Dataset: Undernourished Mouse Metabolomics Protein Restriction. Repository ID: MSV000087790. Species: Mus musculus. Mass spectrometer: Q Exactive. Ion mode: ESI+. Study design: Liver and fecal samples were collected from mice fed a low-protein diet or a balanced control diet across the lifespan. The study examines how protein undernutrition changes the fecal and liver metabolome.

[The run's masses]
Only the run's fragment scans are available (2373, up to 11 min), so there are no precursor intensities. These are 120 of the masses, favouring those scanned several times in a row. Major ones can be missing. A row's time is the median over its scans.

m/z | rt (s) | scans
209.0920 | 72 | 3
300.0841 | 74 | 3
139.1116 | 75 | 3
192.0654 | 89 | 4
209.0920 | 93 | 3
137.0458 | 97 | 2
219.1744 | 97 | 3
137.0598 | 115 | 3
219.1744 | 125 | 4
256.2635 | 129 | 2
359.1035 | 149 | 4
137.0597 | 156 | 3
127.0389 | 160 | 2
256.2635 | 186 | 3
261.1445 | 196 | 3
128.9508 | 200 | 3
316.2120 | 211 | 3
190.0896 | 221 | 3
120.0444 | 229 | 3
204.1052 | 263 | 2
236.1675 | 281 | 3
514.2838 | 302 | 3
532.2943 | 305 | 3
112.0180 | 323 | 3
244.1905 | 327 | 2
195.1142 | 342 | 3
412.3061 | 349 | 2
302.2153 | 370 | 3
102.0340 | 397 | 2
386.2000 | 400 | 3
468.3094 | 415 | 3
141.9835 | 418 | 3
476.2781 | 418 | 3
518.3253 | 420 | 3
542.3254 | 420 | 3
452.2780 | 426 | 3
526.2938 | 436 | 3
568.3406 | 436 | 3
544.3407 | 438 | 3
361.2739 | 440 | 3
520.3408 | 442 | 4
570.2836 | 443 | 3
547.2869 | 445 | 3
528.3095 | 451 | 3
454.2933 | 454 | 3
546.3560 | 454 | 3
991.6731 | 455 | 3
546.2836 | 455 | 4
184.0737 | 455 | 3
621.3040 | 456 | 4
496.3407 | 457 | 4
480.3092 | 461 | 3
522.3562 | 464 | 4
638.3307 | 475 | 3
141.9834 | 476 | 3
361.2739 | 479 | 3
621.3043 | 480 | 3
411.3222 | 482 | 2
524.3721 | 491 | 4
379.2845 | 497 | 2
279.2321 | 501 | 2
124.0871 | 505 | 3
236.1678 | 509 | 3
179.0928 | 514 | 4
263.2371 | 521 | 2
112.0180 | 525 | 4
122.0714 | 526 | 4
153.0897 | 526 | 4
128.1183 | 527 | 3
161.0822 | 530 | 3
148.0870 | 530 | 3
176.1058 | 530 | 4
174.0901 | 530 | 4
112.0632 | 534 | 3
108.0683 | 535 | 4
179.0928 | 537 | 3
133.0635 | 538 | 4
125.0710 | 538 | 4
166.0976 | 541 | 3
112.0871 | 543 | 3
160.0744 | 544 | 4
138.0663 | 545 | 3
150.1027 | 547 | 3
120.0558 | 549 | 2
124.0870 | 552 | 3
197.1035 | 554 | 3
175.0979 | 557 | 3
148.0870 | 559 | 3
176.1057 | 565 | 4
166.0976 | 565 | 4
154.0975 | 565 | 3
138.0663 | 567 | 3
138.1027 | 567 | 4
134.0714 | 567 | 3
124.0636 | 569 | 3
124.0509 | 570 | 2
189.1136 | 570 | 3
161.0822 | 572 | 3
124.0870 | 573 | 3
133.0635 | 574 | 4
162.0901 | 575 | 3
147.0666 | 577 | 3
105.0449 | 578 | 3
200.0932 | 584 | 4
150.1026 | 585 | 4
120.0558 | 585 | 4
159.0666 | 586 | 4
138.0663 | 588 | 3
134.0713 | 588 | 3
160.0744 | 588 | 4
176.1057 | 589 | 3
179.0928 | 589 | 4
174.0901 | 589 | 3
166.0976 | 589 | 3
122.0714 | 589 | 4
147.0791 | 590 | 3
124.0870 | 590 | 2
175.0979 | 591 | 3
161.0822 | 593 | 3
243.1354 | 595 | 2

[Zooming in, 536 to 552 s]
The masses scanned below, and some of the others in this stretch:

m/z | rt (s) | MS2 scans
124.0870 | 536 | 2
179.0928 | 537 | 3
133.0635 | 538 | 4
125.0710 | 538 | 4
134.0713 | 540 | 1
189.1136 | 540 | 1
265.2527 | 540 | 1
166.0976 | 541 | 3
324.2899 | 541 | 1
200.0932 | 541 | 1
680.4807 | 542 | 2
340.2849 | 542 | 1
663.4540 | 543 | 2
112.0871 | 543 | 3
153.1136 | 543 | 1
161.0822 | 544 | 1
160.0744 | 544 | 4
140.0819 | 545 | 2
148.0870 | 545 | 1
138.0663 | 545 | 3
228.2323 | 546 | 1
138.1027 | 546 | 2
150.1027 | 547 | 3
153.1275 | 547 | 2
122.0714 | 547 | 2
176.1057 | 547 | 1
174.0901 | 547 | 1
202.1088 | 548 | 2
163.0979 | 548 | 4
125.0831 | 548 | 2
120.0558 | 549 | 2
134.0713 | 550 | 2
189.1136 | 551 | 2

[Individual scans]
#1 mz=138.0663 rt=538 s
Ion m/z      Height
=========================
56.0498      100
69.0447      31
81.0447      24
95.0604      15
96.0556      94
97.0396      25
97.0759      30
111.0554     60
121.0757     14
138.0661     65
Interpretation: The ion is C6H8N3O+.
Assigned peaks: m/z 138.0661 precursor; m/z 111.0554 C5H7N2O+ (HCN lost); m/z 97.0396 C4H5N2O+ (C2H3N lost); m/z 96.0556 C4H6N3+ (C2H2O lost); m/z 95.0604 C5H7N2+ (HNCO lost); m/z 81.0447 C4H5N2+ (C2H3NO lost); m/z 69.0447 C3H5N2+ (C3H3NO lost); m/z 56.0498 C3H6N+ (C3H2N2O lost)

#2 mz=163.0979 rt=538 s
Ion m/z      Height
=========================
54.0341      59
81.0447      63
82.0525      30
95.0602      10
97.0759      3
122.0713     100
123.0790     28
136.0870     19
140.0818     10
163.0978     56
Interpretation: The ion is C8H11N4+.
Assigned peaks: m/z 163.0978 precursor; m/z 136.0870 C7H10N3+ (HCN lost); m/z 123.0790 C6H9N3+•; m/z 122.0713 C6H8N3+ (C2H3N lost); m/z 95.0602 C5H7N2+ (C3H4N2 lost); m/z 81.0447 C4H5N2+ (C4H6N2 lost); m/z 54.0341 C3H4N+

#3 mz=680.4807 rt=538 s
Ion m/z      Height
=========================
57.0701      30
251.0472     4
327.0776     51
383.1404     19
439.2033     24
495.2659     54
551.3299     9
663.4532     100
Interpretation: Likely Tris(2,4-di-tert-butylphenyl)phosphate, CC(C)(C)c1ccc(OP(=O)(Oc2ccc(C(C)(C)C)cc2C(C)(C)C)Oc2ccc(C(C)(C)C)cc2C(C)(C)C)c(C(C)(C)C)c1 (C42H63O4P, [M+NH4]+). Class: Organic phosphoric acids and derivatives.
Assigned peaks: m/z 663.4532 C42H64O4P+ (NH3 lost); m/z 551.3299 C34H48O4P+; m/z 495.2659 C30H40O4P+; m/z 439.2033 C26H32O4P+; m/z 383.1404 C22H24O4P+; m/z 327.0776 C18H16O4P+; m/z 251.0472 C12H12O4P+; m/z 57.0701 C4H9+ (*C(C)(C)C)
Chance of each structure for C42H63O4P [M+NH4]+: Tris(2,4-di-tert-butylphenyl)phosphate, CC(C)(C)c1ccc(OP(=O)(Oc2ccc(C(C)(C)C)cc2C(C)(C)C)Oc2ccc(C(C)(C)C)cc2C(C)(C)C)c(C(C)(C)C)c1 73%; something else 27%

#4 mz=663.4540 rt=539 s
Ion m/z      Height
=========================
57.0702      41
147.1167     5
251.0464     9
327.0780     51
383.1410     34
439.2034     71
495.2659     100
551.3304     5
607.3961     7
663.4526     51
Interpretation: Appears at about the same time as scan 3, and the two masses fit one molecule, C42H63O4P, as [M+NH4]+ there and [M+H]+ here. That would make the ion C42H64O4P+.
Assigned peaks: m/z 663.4526 precursor; m/z 551.3304 C34H48O4P+; m/z 495.2659 C30H40O4P+; m/z 439.2034 C26H32O4P+; m/z 383.1410 C22H24O4P+; m/z 327.0780 C18H16O4P+; m/z 251.0464 C12H12O4P+; m/z 147.1167 C11H15+; m/z 57.0702 C4H9+

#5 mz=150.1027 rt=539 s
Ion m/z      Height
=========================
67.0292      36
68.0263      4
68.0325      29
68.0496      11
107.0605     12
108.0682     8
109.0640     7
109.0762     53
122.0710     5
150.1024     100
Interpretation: The ion is C8H12N3+.
Assigned peaks: m/z 150.1024 precursor; m/z 122.0710 C6H8N3+ (C2H4 lost); m/z 109.0762 C6H9N2+ (C2H3N lost); m/z 109.0640 C5H7N3+•; m/z 108.0682 C6H8N2+•; m/z 107.0605 C6H7N2+ (C2H5N lost); m/z 68.0496 C4H6N+ (C4H6N2 lost); m/z 67.0292 C3H3N2+ (C5H9N lost)

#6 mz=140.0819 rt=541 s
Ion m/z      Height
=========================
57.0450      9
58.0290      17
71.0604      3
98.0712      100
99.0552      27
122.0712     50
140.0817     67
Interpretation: Ion C6H10N3O+, likely [M+H]+ of C6H9N3O; structure open. Class: Organonitrogen compounds.
Assigned peaks: m/z 140.0817 precursor; m/z 122.0712 C6H8N3+ (H2O lost); m/z 99.0552 C4H7N2O+ (C2H3N lost); m/z 98.0712 C4H8N3+ (C2H2O lost); m/z 58.0290 C2H4NO+ (C4H6N2 lost); m/z 57.0450 C2H5N2+ (C4H5NO lost)
Chance of each structure for C6H9N3O [M+H]+: N-(1-methylpyrazol-4-yl)acetamide, CC(=O)Nc1cnn(C)c1 7%; N-(2-methyl-1H-imidazol-5-yl)acetamide, CC(=O)Nc1cnc(C)[nH]1 6%; something else 87%

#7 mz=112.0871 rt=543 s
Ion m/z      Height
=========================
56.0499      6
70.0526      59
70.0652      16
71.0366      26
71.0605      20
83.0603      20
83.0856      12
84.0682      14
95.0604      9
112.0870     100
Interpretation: The ion is C5H10N3+.
Assigned peaks: m/z 112.0870 precursor; m/z 95.0604 C5H7N2+ (NH3 lost); m/z 83.0603 C4H7N2+ (CH3N lost); m/z 71.0605 C3H7N2+ (C2H3N lost); m/z 70.0652 C4H8N+ (CH2N2 lost); m/z 56.0499 C3H6N+ (C2H4N2 lost)

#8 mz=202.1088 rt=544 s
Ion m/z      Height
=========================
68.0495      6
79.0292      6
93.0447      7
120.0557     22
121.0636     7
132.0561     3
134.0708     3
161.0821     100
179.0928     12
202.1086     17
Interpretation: The ion is C10H12N5+.
Assigned peaks: m/z 202.1086 precursor; m/z 161.0821 C8H9N4+ (C2H3N lost); m/z 120.0557 C6H6N3+ (C4H6N2 lost); m/z 93.0447 C5H5N2+; m/z 79.0292 C4H3N2+; m/z 68.0495 C4H6N+

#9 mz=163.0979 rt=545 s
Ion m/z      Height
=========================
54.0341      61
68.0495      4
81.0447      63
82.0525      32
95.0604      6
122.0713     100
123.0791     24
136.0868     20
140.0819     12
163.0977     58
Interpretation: The ion is C8H11N4+.
Assigned peaks: m/z 163.0977 precursor; m/z 136.0868 C7H10N3+ (HCN lost); m/z 123.0791 C6H9N3+•; m/z 122.0713 C6H8N3+ (C2H3N lost); m/z 95.0604 C5H7N2+ (C3H4N2 lost); m/z 81.0447 C4H5N2+ (C4H6N2 lost); m/z 54.0341 C3H4N+

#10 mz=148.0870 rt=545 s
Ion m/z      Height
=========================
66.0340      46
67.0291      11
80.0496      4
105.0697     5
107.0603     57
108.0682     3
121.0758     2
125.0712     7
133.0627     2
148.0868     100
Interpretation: The ion is C8H10N3+.
Assigned peaks: m/z 148.0868 precursor; m/z 107.0603 C6H7N2+ (C2H3N lost); m/z 80.0496 C5H6N+ (C3H4N2 lost); m/z 67.0291 C3H3N2+ (C5H7N lost); m/z 66.0340 C4H4N+ (C4H6N2 lost)

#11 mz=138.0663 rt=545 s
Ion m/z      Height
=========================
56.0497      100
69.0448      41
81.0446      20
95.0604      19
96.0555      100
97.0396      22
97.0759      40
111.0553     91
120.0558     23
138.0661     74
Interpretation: The ion is C6H8N3O+.
Assigned peaks: m/z 138.0661 precursor; m/z 120.0558 C6H6N3+ (H2O lost); m/z 111.0553 C5H7N2O+ (HCN lost); m/z 97.0396 C4H5N2O+ (C2H3N lost); m/z 96.0555 C4H6N3+ (C2H2O lost); m/z 95.0604 C5H7N2+ (HNCO lost); m/z 81.0446 C4H5N2+ (C2H3NO lost); m/z 69.0448 C3H5N2+ (C3H3NO lost); m/z 56.0497 C3H6N+ (C3H2N2O lost)

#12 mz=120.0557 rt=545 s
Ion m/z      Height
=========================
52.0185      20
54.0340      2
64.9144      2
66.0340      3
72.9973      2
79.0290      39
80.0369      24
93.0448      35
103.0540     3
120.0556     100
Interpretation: The ion is C6H6N3+.
Assigned peaks: m/z 120.0556 precursor; m/z 93.0448 C5H5N2+ (HCN lost); m/z 80.0369 C4H4N2+•; m/z 79.0290 C4H3N2+ (C2H3N lost); m/z 66.0340 C4H4N+ (C2H2N2 lost); m/z 54.0340 C3H4N+ (C3H2N2 lost); m/z 52.0185 C3H2N+ (C3H4N2 lost)

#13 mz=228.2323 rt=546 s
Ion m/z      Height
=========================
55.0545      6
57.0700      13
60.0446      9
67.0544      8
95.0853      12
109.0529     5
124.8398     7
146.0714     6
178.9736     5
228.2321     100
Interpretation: Ion C14H30NO+, likely [M+H]+ of C14H29NO; structure open.
Assigned peaks: m/z 228.2321 precursor; m/z 95.0853 C7H11+; m/z 67.0544 C5H7+; m/z 60.0446 C2H6NO+; m/z 57.0700 C4H9+; m/z 55.0545 C4H7+
Chance of each structure for C14H29NO [M+H]+: Tetradecanamide, CCCCCCCCCCCCCC(N)=O 29%; something else 71%

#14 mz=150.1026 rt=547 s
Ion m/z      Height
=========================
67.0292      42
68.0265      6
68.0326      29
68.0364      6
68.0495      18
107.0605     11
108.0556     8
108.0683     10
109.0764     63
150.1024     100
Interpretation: The ion is C8H12N3+.
Assigned peaks: m/z 150.1024 precursor; m/z 109.0764 C6H9N2+ (C2H3N lost); m/z 108.0683 C6H8N2+•; m/z 108.0556 C5H6N3+ (C3H6 lost); m/z 107.0605 C6H7N2+ (C2H5N lost); m/z 68.0495 C4H6N+ (C4H6N2 lost); m/z 67.0292 C3H3N2+ (C5H9N lost)

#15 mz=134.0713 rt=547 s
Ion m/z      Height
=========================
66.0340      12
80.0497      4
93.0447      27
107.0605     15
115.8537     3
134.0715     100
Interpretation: The ion is C7H8N3+.
Assigned peaks: m/z 134.0715 precursor; m/z 107.0605 C6H7N2+ (HCN lost); m/z 93.0447 C5H5N2+ (C2H3N lost); m/z 80.0497 C5H6N+ (C2H2N2 lost); m/z 66.0340 C4H4N+ (C3H4N2 lost)

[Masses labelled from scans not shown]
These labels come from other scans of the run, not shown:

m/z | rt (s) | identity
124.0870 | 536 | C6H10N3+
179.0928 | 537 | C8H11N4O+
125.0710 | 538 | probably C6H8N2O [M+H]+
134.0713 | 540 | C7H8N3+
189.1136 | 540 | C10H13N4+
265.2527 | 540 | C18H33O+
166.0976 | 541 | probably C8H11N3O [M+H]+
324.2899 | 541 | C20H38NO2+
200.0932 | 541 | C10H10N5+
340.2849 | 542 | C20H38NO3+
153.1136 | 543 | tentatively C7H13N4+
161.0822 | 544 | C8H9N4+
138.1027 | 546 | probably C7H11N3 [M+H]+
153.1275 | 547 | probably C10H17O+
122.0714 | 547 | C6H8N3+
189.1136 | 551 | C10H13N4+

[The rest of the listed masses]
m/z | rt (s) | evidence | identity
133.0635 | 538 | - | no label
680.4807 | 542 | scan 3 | likely Tris(2,4-di-tert-butylphenyl)phosphate, C42H63O4P [M+NH4]+, usually a lab contaminant
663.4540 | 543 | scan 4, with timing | probably [M+H]+ of the molecule that gives 680.4807 (likely Tris(2,4-di-tert-butylphenyl)phosphate), usually a lab contaminant
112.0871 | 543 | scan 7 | C5H10N3+
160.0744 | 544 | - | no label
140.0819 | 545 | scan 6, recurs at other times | probably C6H9N3O [M+H]+ (perhaps background, or a peak's tail)
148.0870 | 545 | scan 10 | C8H10N3+
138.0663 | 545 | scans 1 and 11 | C6H8N3O+
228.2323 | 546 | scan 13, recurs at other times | probably C14H29NO [M+H]+ (perhaps background, or a peak's tail)
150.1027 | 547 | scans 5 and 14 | C8H12N3+
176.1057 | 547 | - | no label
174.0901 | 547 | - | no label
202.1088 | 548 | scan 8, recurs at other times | C10H12N5+ (perhaps background, or a peak's tail)
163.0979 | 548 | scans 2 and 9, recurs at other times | C8H11N4+ (perhaps background, or a peak's tail)
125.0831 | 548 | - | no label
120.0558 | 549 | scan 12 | C6H6N3+
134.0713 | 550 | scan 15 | C7H8N3+

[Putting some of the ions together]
- At 542 s, 2 masses probably come from one molecule, likely Tris(2,4-di-tert-butylphenyl)phosphate (C42H63O4P), usually a lab contaminant: 680.4807 [M+NH4]+ and 663.4540 [M+H]+.